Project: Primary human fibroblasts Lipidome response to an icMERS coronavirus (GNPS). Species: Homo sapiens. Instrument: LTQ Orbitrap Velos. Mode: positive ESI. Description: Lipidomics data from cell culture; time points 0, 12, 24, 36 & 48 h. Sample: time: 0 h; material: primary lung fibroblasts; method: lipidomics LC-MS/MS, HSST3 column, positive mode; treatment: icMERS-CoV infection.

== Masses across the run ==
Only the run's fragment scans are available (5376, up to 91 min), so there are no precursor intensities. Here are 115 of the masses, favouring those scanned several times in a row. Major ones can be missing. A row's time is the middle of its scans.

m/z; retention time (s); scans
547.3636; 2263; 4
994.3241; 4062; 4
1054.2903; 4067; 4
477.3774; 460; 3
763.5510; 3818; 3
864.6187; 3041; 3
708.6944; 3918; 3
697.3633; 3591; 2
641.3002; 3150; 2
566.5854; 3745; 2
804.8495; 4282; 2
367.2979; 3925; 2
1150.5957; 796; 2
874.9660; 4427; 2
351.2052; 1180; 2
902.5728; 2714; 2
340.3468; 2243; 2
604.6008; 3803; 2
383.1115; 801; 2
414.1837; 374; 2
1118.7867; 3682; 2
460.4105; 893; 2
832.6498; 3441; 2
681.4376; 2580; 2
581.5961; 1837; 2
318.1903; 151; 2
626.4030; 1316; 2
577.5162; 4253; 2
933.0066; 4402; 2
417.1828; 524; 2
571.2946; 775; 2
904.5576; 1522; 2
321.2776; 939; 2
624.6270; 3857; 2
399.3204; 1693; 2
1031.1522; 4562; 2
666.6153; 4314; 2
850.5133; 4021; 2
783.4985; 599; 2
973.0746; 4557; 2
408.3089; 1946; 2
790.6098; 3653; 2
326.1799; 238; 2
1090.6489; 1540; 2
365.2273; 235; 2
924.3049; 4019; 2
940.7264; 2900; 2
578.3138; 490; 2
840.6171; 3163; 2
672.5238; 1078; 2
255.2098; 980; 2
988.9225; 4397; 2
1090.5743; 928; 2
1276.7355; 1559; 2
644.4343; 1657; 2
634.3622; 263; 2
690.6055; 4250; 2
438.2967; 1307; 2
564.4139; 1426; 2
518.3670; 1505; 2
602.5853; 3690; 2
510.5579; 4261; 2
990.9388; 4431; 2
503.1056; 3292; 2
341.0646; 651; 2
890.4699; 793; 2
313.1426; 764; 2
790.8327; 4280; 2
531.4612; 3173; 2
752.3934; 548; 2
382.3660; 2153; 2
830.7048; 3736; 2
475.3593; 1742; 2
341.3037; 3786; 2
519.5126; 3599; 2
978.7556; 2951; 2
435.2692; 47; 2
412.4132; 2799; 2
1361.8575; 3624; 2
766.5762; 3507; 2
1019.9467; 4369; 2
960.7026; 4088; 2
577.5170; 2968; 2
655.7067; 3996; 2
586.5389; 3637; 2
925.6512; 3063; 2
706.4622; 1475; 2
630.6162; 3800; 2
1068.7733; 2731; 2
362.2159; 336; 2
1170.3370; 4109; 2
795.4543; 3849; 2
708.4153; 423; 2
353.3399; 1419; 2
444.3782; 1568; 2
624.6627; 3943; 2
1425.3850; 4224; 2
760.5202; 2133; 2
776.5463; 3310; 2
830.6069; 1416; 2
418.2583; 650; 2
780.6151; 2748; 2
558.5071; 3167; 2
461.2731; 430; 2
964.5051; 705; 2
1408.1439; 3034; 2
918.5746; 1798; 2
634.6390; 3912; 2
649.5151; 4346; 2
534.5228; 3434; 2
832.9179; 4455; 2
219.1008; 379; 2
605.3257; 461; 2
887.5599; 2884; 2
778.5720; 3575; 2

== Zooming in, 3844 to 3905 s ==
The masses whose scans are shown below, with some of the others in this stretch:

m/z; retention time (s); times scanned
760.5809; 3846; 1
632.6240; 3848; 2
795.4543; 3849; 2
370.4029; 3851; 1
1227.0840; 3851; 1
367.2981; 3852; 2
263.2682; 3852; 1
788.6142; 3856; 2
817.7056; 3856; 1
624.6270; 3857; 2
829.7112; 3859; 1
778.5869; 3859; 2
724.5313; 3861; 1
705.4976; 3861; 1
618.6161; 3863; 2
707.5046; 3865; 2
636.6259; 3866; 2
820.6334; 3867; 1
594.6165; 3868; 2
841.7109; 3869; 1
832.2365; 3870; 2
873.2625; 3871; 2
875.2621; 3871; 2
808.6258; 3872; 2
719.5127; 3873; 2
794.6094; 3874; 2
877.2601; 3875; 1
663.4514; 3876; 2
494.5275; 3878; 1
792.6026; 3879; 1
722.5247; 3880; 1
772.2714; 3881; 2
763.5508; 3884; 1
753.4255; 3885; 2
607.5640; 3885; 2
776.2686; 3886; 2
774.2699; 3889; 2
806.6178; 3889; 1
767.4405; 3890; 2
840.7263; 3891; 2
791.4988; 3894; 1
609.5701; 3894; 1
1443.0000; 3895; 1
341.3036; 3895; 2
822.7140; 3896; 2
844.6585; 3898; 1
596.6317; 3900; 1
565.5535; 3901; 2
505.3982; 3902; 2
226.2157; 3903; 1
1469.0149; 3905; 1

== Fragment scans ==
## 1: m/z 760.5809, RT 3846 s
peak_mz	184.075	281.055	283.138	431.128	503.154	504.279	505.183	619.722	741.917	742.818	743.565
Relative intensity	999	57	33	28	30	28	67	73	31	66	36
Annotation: Likely formula C42H82NO8P ([M+H]+, ion C42H83NO8P+).
Peak assignments:
  184.075 C12H10NO+

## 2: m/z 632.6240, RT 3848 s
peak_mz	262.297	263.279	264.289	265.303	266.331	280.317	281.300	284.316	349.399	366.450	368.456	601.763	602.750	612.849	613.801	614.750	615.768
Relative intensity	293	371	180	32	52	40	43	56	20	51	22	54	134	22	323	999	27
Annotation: Best ion formula, uncertain: C42H80NO2+. What was isolated is the M+2 isotope of that ion.

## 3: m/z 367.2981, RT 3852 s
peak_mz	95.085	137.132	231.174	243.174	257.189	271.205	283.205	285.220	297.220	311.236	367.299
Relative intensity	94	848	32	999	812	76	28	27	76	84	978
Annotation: Best ion formula, uncertain: C26H39O+.
Peak assignments:
  95.085 C7H11+
  137.132 C10H17+
  243.174 C17H23O+ (C9H16 lost)
  257.189 C18H25O+ (C8H14 lost)
  271.205 C19H27O+ (C7H12 lost)
  297.220 C21H29O+ (C5H10 lost)
  311.236 C22H31O+ (C4H8 lost)
  367.299 C26H39O+ (precursor)

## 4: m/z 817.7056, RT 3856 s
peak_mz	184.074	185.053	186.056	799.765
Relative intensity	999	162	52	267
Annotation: Best ion formula, uncertain: C47H96N2O6P+. What was isolated is the M+2 isotope of that ion.

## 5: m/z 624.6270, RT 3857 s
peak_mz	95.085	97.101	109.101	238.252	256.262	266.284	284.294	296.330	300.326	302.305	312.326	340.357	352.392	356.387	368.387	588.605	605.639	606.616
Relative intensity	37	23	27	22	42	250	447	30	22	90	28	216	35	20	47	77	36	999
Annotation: Cer 40:0;O2, C40H81NO3, [M+H]+ (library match).
Peak assignments:
  95.085 C7H11+
  97.101 C7H13+
  109.101 C8H13+
  238.252 C16H32N+
  256.262 C16H34NO+
  266.284 C18H36N+
  284.294 C18H38NO+
  302.305 C18H40NO2+
  340.357 C22H46NO+
  368.387 C24H50NO+
  588.605 C40H78NO+ (2 H2O lost)
  606.616 C40H80NO2+ (H2O lost)

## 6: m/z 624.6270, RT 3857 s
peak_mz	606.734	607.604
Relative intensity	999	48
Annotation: Composition C40H82NO3+; not identified further. A better scan would help confirm this. Much of the strong signal is not assigned to this ion.

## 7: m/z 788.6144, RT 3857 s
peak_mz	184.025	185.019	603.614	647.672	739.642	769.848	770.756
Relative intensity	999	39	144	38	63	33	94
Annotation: Best ion formula, uncertain: C44H87NO8P+. A better scan would help confirm this.

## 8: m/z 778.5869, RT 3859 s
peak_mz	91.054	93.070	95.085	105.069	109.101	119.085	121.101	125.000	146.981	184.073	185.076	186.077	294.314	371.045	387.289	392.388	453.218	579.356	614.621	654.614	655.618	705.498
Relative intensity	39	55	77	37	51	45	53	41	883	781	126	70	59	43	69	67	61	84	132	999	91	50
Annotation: Fragments with one fitting formula: 121.101 C9H13+, 109.101 C8H13+, 95.085 C7H11+, 93.070 C7H9+.

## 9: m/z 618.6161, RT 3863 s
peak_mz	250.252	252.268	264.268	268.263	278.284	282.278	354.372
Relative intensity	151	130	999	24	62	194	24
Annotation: Composition C41H80NO2+; not identified further.
Peak assignments:
  250.252 C17H32N+
  252.268 C17H34N+
  264.268 C18H34N+
  278.284 C19H36N+
  282.278 C18H36NO+

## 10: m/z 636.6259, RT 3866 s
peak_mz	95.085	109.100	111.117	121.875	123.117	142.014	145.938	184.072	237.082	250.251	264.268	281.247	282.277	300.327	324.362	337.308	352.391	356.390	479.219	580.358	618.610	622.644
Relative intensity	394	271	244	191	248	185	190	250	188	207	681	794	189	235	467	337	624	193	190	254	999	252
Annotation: Fragments are those of a ceramide. Mass fits Cer 41:1;O2, C41H81NO3, as [M+H]+. Only the total of carbons and double bonds is known.
Peak assignments:
  95.085 C7H11+
  109.100 C8H13+
  111.117 C8H15+
  123.117 C9H15+
  250.251 C17H32N+
  264.268 C18H34N+
  281.247 C18H33O2+
  282.277 C18H36NO+
  300.327 C19H42NO+
  324.362 C22H46N+
  337.308 C22H41O2+

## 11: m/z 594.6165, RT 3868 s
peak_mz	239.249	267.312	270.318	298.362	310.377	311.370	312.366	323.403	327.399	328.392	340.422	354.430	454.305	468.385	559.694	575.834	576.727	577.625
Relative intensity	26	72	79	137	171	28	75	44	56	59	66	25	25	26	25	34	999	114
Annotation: Composition C39H80NO2+; not identified further. A better scan would help confirm this. Much of the strong signal is not assigned to this ion.

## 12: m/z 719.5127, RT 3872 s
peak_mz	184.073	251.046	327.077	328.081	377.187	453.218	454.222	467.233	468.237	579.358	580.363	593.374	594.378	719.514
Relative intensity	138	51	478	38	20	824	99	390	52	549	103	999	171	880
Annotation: Likely formula C46H71O4P ([M+H]+, ion C46H72O4P+).
Peak assignments:
  251.046 C12H12O4P+
  327.077 C18H16O4P+
  453.218 C27H34O4P+
  467.233 C28H36O4P+
  579.358 C36H52O4P+ (C10H20 lost)
  593.374 C37H54O4P+ (C9H18 lost)
  719.514 C46H72O4P+ (precursor)

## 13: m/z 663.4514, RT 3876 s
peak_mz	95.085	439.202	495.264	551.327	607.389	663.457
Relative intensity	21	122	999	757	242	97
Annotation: [M+H]+ of C42H63O4P; probably Tris(2,4-di-tert-butylphenyl)phosphate, CC(C)(C)c1ccc(OP(=O)(Oc2ccc(C(C)(C)C)cc2C(C)(C)C)Oc2ccc(C(C)(C)C)cc2C(C)(C)C)c(C(C)(C)C)c1 or a near isomer. Class: Organic phosphoric acids and derivatives.
Peak assignments:
  439.202 C26H32O4P+
  495.264 C30H40O4P+ (C12H24 lost)
  551.327 C34H48O4P+ (C8H16 lost)
  607.389 C38H56O4P+ (C4H8 lost)
  663.457 C42H64O4P+ (precursor)
Chance of each structure for C42H63O4P [M+H]+:
  Tris(2,4-di-tert-butylphenyl)phosphate, CC(C)(C)c1ccc(OP(=O)(Oc2ccc(C(C)(C)C)cc2C(C)(C)C)Oc2ccc(C(C)(C)C)cc2C(C)(C)C)c(C(C)(C)C)c1: 0.40
  tris(3,5-ditert-butylphenyl) phosphate, CC(C)(C)c1cc(OP(=O)(Oc2cc(C(C)(C)C)cc(C(C)(C)C)c2)Oc2cc(C(C)(C)C)cc(C(C)(C)C)c2)cc(C(C)(C)C)c1: 0.04
  other: 0.56

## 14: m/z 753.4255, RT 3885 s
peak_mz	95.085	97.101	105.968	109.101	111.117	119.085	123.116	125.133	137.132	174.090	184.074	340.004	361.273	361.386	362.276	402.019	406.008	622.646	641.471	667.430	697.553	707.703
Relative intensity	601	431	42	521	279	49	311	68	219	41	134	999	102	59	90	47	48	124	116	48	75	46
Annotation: Fragments with one fitting formula: 137.132 C10H17+, 125.133 C9H17+, 123.116 C9H15+, 111.117 C8H15+, 109.101 C8H13+, 97.101 C7H13+, 95.085 C7H11+.

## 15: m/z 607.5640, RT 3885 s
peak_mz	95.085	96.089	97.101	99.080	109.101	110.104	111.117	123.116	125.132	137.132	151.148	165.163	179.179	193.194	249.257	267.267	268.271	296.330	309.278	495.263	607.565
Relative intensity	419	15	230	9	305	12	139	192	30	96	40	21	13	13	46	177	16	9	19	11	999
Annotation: Composition C39H75O4+; not identified further.
Peak assignments:
  95.085 C7H11+
  97.101 C7H13+
  109.101 C8H13+
  111.117 C8H15+
  123.116 C9H15+
  125.132 C9H17+
  137.132 C10H17+
  151.148 C11H19+
  165.163 C12H21+
  249.257 C18H33+
  267.267 C18H35O+
  309.278 C20H37O2+
  607.565 C39H75O4+ (precursor)

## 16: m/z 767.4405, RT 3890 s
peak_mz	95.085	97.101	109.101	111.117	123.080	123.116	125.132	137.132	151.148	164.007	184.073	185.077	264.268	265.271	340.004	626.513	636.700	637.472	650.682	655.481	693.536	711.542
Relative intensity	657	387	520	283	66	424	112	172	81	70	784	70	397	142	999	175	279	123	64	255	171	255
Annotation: Fragments with one fitting formula: 151.148 C11H19+, 137.132 C10H17+, 125.132 C9H17+, 123.116 C9H15+, 123.080 C8H11O+, 111.117 C8H15+, 109.101 C8H13+, 97.101 C7H13+, 95.085 C7H11+.

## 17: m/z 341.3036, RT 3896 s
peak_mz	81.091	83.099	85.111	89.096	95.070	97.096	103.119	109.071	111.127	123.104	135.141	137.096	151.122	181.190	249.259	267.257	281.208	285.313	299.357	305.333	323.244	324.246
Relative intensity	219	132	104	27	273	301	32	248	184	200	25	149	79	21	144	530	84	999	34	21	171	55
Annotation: Best ion formula, uncertain: C21H41O3+.

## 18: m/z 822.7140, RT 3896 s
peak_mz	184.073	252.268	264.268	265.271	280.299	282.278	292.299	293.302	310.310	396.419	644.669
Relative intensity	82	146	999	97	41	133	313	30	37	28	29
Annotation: A weak lead: HexCer 44:1;O2, C50H97NO8, [M+H-H2O]+.
Peak assignments:
  252.268 C17H34N+
  264.268 C18H34N+
  280.299 C19H38N+
  282.278 C18H36NO+
  292.299 C20H38N+

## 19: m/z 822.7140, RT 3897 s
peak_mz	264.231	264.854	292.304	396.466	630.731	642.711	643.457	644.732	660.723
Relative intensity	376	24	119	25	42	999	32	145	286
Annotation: Best ion formula, uncertain: C50H96NO7+.

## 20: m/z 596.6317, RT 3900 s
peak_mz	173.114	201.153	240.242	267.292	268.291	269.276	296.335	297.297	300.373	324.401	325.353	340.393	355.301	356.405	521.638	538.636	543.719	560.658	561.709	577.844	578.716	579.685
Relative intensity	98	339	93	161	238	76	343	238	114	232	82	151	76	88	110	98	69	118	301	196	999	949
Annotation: Best ion formula, uncertain: C39H82NO2+.

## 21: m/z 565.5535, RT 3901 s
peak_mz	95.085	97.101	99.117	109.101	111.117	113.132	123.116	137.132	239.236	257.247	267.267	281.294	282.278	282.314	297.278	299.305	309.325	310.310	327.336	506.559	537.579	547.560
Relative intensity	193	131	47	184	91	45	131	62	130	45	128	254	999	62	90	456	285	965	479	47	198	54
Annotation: Fragments with one fitting formula: 137.132 C10H17+, 123.116 C9H15+, 111.117 C8H15+, 109.101 C8H13+, 97.101 C7H13+, 95.085 C7H11+.

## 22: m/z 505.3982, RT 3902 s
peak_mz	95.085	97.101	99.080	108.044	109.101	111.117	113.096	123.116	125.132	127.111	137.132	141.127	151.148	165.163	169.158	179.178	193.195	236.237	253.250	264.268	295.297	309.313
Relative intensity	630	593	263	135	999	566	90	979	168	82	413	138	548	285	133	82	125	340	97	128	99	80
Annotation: Candidate ion formulas, none certain: C30H53N2O4+, score 0.80. The first would be C30H52N2O4 as [M+H]+. Under C30H53N2O4+: fragment formulas: 264.268 C18H34N+, 236.237 C16H30N+, 193.195 C14H25+, 179.178 C13H23+, 169.158 C11H21O+, 165.163 C12H21+, 151.148 C11H19+, 141.127 C9H17O+, 137.132 C10H17+, 127.111 C8H15O+, 125.132 C9H17+, 123.116 C9H15+, 113.096 C7H13O+, 111.117 C8H15+, 109.101 C8H13+, 108.044 C6H6NO+, 99.080 C6H11O+, 97.101 C7H13+, 95.085 C7H11+.

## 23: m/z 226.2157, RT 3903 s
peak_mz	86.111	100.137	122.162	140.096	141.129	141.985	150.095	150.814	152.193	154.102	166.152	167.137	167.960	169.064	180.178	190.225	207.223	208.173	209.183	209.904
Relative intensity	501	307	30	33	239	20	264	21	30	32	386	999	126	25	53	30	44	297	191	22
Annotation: Best ion formula, uncertain: C14H28NO+. A better scan would help confirm this. Much of the strong signal is not assigned to this ion.

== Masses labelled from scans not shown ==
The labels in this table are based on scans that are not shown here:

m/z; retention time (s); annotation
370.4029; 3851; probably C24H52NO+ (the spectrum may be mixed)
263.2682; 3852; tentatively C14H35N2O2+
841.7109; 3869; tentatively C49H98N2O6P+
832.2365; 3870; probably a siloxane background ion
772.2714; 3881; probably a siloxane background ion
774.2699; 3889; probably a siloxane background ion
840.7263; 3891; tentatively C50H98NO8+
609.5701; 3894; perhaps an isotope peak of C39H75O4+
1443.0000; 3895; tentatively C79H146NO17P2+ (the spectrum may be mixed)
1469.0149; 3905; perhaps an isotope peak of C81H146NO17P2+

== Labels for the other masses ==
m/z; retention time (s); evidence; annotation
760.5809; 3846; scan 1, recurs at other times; probably C42H82NO8P [M+H]+ (perhaps background, or a peak's tail)
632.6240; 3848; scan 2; perhaps an isotope peak of C42H80NO2+
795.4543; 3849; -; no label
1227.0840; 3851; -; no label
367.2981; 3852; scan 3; tentatively C26H39O+
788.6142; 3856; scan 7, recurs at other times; tentatively C44H87NO8P+ (perhaps background, or a peak's tail)
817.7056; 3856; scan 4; perhaps an isotope peak of C47H96N2O6P+
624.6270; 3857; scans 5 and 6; putatively Cer 40:0;O2, C40H81NO3 [M+H]+
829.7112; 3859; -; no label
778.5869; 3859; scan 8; no label
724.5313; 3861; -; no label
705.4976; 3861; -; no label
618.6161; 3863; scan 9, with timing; probably [M+H-H2O]+ of the molecule that gives 636.6259 (Cer 41:1;O2)
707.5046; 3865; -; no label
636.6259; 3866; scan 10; Cer 41:1;O2, C41H81NO3 [M+H]+
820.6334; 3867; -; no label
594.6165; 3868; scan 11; probably C39H80NO2+ (the spectrum may be mixed)
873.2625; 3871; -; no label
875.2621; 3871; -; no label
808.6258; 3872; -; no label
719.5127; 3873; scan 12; probably C46H71O4P [M+H]+
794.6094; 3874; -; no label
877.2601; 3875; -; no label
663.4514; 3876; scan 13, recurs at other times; likely Tris(2,4-di-tert-butylphenyl)phosphate or an isomer, C42H63O4P [M+H]+, usually a lab contaminant (perhaps background, or a peak's tail)
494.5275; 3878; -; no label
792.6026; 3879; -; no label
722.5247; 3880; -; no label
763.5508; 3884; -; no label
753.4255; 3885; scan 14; no label
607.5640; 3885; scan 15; C39H75O4+
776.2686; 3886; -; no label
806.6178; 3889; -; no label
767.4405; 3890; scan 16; no label
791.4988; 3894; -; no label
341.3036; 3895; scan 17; tentatively C21H41O3+
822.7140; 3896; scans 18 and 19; tentatively HexCer 44:1;O2, C50H97NO8 [M+H-H2O]+
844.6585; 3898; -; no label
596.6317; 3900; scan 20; tentatively C39H82NO2+
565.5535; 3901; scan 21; no label
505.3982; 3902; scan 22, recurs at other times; no label (perhaps background, or a peak's tail)
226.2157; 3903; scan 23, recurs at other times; tentatively C14H28NO+ (the spectrum may be mixed) (perhaps background, or a peak's tail)

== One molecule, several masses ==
- At 3866 s, 2 masses probably come from one molecule, Cer 41:1;O2 (C41H81NO3): 636.6259 [M+H]+ and 618.6161 [M+H-H2O]+.